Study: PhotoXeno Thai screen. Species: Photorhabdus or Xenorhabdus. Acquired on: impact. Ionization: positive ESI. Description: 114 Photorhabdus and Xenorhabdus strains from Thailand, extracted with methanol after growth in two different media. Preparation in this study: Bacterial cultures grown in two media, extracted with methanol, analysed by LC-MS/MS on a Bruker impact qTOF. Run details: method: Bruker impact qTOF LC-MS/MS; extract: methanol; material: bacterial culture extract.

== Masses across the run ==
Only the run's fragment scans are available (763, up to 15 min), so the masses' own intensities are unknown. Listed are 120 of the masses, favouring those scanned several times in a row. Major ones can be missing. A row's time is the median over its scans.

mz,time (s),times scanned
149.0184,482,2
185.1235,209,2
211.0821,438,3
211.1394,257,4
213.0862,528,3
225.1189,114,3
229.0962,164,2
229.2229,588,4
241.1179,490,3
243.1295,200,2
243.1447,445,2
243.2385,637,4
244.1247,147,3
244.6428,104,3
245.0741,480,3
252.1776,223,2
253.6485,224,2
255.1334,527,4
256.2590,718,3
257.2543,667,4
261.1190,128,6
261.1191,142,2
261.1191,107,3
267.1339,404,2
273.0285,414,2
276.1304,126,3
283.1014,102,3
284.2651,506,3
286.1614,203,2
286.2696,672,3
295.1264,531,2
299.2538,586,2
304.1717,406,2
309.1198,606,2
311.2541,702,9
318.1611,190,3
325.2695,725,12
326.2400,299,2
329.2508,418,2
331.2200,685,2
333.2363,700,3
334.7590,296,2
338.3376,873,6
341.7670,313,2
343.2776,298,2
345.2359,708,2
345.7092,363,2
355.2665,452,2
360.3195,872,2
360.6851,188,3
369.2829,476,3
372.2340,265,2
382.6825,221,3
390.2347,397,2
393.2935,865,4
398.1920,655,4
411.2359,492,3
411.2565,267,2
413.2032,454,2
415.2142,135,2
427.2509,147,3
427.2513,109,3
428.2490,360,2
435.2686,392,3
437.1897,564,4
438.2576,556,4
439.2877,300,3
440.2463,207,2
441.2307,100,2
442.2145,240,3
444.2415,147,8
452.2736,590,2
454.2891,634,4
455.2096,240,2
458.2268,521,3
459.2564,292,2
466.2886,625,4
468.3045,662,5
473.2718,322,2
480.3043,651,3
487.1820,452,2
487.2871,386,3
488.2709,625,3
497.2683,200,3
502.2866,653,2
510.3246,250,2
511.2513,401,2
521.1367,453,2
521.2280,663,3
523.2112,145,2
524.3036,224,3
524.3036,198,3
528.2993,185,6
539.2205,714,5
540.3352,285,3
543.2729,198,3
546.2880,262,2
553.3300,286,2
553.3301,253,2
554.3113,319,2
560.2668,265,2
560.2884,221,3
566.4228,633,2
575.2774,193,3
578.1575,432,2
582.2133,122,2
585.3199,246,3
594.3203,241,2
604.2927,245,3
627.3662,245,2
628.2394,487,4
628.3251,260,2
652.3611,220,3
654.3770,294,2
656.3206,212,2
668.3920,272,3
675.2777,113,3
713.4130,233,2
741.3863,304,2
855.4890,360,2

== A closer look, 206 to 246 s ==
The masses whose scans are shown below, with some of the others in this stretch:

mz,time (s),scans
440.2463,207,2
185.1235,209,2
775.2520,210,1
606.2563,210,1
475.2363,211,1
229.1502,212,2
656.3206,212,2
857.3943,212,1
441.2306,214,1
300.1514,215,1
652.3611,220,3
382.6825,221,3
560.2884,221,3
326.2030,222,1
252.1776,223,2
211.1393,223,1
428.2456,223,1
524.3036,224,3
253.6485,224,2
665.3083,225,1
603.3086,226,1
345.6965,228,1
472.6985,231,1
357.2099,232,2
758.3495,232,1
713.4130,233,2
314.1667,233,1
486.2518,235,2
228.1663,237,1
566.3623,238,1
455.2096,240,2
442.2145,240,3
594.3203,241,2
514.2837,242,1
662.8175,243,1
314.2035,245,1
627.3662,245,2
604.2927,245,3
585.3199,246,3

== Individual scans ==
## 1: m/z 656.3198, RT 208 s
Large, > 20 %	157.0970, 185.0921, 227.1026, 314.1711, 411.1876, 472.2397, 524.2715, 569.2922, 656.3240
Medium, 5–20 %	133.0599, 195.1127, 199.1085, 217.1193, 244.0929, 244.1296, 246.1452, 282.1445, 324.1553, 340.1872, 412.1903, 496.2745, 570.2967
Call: Fragment formulas: 569.2922 C25H41N6O9+, 524.2715 C24H38N5O8+, 185.0921 C8H13N2O3+, 157.0970 C7H13N2O2+. [M+H]+ of C28H45N7O11; a weak lead is CCC(C)C(NC(=O)C(CCC(=O)O)NC(=O)C1CCCN1C(=O)C1CCCN1C(=O)C(N)CO)C(=O)NC(CC(N)=O)C(=O)O or something close to it. Likely class: Polypeptides.
Candidates for C28H45N7O11 [M+H]+, with the chance of each:
CCC(C)C(NC(=O)C(CCC(=O)O)NC(=O)C1CCCN1C(=O)C1CCCN1C(=O)C(N)CO)C(=O)NC(CC(N)=O)C(=O)O (0.20)
other (0.80)

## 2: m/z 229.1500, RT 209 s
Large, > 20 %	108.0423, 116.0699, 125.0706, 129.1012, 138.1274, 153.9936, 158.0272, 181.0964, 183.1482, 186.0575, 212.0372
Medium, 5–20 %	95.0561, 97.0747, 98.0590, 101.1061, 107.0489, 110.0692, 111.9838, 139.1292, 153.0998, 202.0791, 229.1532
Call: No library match. Formula: undetermined. Low-mass fragments fit 138.1274 C9H16N+, 101.1061 C5H13N2+.

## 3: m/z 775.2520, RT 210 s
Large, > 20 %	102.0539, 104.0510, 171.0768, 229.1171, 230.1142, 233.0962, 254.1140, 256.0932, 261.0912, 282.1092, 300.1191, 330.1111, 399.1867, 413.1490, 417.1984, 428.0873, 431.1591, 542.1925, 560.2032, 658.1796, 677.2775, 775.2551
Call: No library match. Formula: undetermined. Mass differences fit H3PO4 to 677.2775. Low-mass fragments fit 102.0539 C4H8NO2+.

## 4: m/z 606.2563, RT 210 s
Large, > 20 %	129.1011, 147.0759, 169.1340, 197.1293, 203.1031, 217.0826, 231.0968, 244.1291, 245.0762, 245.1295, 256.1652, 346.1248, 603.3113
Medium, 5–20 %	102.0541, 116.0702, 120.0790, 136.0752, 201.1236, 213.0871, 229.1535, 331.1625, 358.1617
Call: Peaks explained: 346.1248 C13H20N3O8+, 245.0762 C9H13N2O6+, 231.0968 C9H15N2O5+. Ion C24H40N5O13+, likely [M+H]+ of C24H39N5O13; structure open.

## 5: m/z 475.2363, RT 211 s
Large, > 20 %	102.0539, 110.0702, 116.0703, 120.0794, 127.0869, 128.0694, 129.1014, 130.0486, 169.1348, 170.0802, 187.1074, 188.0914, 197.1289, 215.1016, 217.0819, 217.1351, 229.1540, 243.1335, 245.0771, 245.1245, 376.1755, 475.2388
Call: Ion C20H35N4O9+, likely [M+H]+ of C20H34N4O9; structure open. Likely class: Polypeptides. A better scan would help confirm this.

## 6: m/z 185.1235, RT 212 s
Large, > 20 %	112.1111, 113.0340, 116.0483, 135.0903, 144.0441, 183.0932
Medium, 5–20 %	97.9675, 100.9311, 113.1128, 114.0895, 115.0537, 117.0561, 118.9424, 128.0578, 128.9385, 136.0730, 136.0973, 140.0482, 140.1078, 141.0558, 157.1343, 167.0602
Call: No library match. Formula: undetermined. Low-mass fragments fit 112.1111 C7H14N+.

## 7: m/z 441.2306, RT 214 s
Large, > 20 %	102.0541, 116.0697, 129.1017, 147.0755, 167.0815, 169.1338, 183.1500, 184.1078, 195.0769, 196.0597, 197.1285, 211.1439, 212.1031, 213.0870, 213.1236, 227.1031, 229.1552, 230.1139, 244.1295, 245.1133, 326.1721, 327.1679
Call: Fragments: 197.1285 C10H17N2O2+, 169.1338 C9H17N2O+, 116.0697 C5H10NO2+. Tentative composition C20H33N4O7+.

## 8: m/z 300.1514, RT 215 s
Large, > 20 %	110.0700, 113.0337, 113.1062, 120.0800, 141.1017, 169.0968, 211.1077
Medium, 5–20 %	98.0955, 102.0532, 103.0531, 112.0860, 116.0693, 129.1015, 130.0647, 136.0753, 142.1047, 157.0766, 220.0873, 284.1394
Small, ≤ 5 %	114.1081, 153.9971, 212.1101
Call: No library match. Formula: undetermined. Low-mass fragments fit 116.0693 C5H10NO2+, 113.1062 C6H13N2+, 102.0532 C4H8NO2+, 98.0955 C6H12N+.

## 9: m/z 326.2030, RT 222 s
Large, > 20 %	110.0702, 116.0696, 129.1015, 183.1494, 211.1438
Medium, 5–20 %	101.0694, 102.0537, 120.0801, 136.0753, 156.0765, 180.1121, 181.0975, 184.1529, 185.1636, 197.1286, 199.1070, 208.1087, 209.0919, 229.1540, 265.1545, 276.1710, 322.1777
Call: Peaks explained: 183.1494 C10H19N2O+, 116.0696 C5H10NO2+. Ion C16H28N3O4+, likely [M+H]+ of C16H27N3O4; structure open.

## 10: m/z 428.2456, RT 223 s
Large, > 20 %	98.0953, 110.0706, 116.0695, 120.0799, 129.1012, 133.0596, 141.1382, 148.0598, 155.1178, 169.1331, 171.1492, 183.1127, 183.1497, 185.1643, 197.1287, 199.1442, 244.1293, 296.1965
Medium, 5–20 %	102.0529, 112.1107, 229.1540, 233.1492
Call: Ion C19H34N5O6+, likely [M+H]+ of C19H33N5O6; structure open. A better scan would help confirm this.

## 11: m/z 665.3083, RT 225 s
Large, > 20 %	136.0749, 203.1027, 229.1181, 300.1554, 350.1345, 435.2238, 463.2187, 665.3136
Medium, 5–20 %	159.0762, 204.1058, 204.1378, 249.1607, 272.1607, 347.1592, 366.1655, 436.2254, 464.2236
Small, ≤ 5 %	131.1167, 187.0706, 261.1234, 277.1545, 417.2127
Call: Assigned product ions: 204.1378 C13H18NO+, 159.0762 C6H11N2O3+, 136.0749 C8H10NO+, 131.1167 C6H15N2O+. Ion C30H45N6O11+, likely [M+H]+ of C30H44N6O11; structure open.

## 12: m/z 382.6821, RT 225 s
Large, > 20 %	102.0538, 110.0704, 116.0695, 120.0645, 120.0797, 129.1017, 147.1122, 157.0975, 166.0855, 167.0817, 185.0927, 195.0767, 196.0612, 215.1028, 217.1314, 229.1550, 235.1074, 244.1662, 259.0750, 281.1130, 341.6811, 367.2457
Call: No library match. Formula: undetermined. Low-mass fragments fit 120.0645 C4H10NO3+, 116.0695 C5H10NO2+, 102.0538 C4H8NO2+.

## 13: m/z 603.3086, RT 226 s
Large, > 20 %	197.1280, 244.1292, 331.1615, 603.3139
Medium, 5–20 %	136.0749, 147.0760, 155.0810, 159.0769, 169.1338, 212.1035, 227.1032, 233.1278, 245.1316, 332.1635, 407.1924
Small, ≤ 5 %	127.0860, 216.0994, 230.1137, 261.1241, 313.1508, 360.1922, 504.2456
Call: Peaks explained: 197.1280 C10H17N2O2+, 169.1338 C9H17N2O+, 147.0760 C5H11N2O3+. Ion C29H43N6O8+, likely [M+H]+ of C29H42N6O8; structure open.
Candidates for C29H42N6O8 [M+H]+, with the chance of each:
CC(C)C(N)C(=O)N1CCCC1C(=O)NC(Cc1ccc(O)cc1)C(=O)N1CCCC1C(=O)NC(CCC(N)=O)C(=O)O (0.43)
other (0.57)

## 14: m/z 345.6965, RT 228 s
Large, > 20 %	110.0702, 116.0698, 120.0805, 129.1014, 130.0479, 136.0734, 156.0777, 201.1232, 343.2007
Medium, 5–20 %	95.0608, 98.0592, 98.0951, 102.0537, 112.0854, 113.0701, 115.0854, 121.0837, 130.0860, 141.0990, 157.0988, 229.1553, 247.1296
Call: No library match. Formula: undetermined. Low-mass fragments fit 116.0698 C5H10NO2+, 115.0854 C5H11N2O+, 102.0537 C4H8NO2+, 98.0951 C6H12N+, 95.0608 C5H7N2+.

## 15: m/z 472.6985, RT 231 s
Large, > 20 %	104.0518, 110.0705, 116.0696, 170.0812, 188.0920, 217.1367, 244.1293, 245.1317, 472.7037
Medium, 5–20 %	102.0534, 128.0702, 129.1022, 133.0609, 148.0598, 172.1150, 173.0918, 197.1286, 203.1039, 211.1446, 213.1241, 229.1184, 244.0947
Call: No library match. Formula: undetermined. Low-mass fragments fit 116.0696 C5H10NO2+, 102.0534 C4H8NO2+.

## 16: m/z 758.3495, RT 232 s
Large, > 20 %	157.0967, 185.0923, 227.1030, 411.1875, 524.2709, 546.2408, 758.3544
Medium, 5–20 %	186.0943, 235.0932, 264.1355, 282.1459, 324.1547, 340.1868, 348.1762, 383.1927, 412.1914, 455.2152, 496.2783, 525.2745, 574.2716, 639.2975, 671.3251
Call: Tentative composition C32H52N7O14+.

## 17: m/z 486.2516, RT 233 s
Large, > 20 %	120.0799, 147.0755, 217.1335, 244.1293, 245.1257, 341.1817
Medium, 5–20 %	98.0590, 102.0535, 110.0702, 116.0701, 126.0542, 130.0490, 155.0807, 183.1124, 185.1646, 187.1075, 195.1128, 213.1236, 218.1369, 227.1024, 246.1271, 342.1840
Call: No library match. Formula: undetermined. Low-mass fragments fit 116.0701 C5H10NO2+, 102.0535 C4H8NO2+.

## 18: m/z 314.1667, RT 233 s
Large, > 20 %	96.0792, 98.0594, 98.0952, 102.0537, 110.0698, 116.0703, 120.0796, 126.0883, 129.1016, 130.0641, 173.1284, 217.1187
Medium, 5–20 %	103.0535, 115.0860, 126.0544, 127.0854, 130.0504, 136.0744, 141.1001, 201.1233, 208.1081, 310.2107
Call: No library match. Formula: undetermined. Low-mass fragments fit 116.0703 C5H10NO2+, 115.0860 C5H11N2O+, 102.0537 C4H8NO2+, 98.0952 C6H12N+.

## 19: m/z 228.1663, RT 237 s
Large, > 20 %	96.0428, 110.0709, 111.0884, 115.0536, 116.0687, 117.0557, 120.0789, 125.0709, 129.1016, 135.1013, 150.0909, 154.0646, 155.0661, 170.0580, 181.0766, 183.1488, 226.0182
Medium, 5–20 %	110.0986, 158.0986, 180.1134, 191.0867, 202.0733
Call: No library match. Formula: undetermined. Low-mass fragments fit 116.0687 C5H10NO2+.

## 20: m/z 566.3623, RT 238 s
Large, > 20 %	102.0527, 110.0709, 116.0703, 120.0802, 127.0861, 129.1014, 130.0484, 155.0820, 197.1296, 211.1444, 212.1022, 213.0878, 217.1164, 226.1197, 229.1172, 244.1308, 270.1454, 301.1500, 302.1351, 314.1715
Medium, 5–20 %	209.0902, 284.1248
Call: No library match. Formula: undetermined. Low-mass fragments fit 116.0703 C5H10NO2+, 102.0527 C4H8NO2+.

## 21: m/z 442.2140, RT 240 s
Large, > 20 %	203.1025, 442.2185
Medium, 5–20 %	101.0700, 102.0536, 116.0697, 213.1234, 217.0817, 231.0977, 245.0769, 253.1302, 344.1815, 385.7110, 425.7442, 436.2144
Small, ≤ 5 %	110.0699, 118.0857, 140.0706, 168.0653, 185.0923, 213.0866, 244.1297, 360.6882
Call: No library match. Candidate ion formulas, none certain: C24H32N3O3S+, score 0.16. Low-mass fragments fit 118.0857 C5H12NO2+, 116.0697 C5H10NO2+, 102.0536 C4H8NO2+, 101.0700 C4H9N2O+.

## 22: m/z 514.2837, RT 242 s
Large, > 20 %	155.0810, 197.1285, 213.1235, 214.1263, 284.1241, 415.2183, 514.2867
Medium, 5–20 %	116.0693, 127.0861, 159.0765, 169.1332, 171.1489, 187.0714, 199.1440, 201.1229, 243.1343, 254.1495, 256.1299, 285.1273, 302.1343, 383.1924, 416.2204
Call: Fragments: 415.2183 C18H31N4O7+, 213.1235 C10H17N2O3+. Ion C23H40N5O8+, likely [M+H]+ of C23H39N5O8; structure open.

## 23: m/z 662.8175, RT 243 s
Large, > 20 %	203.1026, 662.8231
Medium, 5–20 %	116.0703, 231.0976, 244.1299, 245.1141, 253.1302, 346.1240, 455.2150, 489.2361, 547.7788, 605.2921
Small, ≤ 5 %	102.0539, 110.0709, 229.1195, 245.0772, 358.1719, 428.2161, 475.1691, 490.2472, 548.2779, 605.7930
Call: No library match. Formula: undetermined. Low-mass fragments fit 116.0703 C5H10NO2+, 102.0539 C4H8NO2+.

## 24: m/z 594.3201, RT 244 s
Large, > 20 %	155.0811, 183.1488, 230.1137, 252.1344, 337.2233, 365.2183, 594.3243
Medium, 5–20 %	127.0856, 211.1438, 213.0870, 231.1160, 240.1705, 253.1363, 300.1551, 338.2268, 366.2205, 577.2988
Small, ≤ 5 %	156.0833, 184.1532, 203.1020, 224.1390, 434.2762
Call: Assigned ions: 183.1488 C10H19N2O+, 155.0811 C7H11N2O2+, 127.0856 C6H11N2O+. [M+H]+ of C27H43N7O8; a weak lead is CCC(C)C(NC(=O)C1CCCN1C(=O)CNC(=O)C1CCCN1)C(=O)N1CCCC1C(=O)NC(CC(N)=O)C(=O)O or something close to it.

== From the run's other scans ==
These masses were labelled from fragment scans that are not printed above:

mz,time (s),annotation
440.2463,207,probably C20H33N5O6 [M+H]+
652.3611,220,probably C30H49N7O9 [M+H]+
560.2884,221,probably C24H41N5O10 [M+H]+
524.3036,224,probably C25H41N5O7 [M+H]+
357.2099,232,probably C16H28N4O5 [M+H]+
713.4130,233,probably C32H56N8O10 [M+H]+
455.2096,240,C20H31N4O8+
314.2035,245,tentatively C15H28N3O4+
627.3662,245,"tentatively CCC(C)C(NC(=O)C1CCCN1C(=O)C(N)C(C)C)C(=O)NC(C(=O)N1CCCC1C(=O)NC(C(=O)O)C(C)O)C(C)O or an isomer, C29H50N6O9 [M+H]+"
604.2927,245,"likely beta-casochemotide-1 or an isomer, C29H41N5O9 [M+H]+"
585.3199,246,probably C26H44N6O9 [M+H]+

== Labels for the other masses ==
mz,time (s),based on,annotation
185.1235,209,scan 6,unassigned
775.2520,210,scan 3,unassigned
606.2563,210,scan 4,probably C24H39N5O13 [M+H]+
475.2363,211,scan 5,probably C20H34N4O9 [M+H]+
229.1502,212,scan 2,unassigned
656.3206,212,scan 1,"tentatively CCC(C)C(NC(=O)C(CCC(=O)O)NC(=O)C1CCCN1C(=O)C1CCCN1C(=O)C(N)CO)C(=O)NC(CC(N)=O)C(=O)O or an isomer, C28H45N7O11 [M+H]+"
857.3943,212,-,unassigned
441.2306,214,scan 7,tentatively C20H33N4O7+
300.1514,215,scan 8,unassigned
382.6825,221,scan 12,unassigned
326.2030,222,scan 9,probably C16H27N3O4 [M+H]+
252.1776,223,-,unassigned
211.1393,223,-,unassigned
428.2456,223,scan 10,probably C19H33N5O6 [M+H]+
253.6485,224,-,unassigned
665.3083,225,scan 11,probably C30H44N6O11 [M+H]+
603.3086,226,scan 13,probably C29H42N6O8 [M+H]+
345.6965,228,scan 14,unassigned
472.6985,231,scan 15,unassigned
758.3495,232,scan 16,tentatively C32H52N7O14+
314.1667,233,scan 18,unassigned
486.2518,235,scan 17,unassigned
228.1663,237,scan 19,unassigned
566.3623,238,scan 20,unassigned
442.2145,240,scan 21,unassigned
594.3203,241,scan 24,"tentatively CCC(C)C(NC(=O)C1CCCN1C(=O)CNC(=O)C1CCCN1)C(=O)N1CCCC1C(=O)NC(CC(N)=O)C(=O)O or an isomer, C27H43N7O8 [M+H]+"
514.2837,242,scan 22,probably C23H39N5O8 [M+H]+
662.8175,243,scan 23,unassigned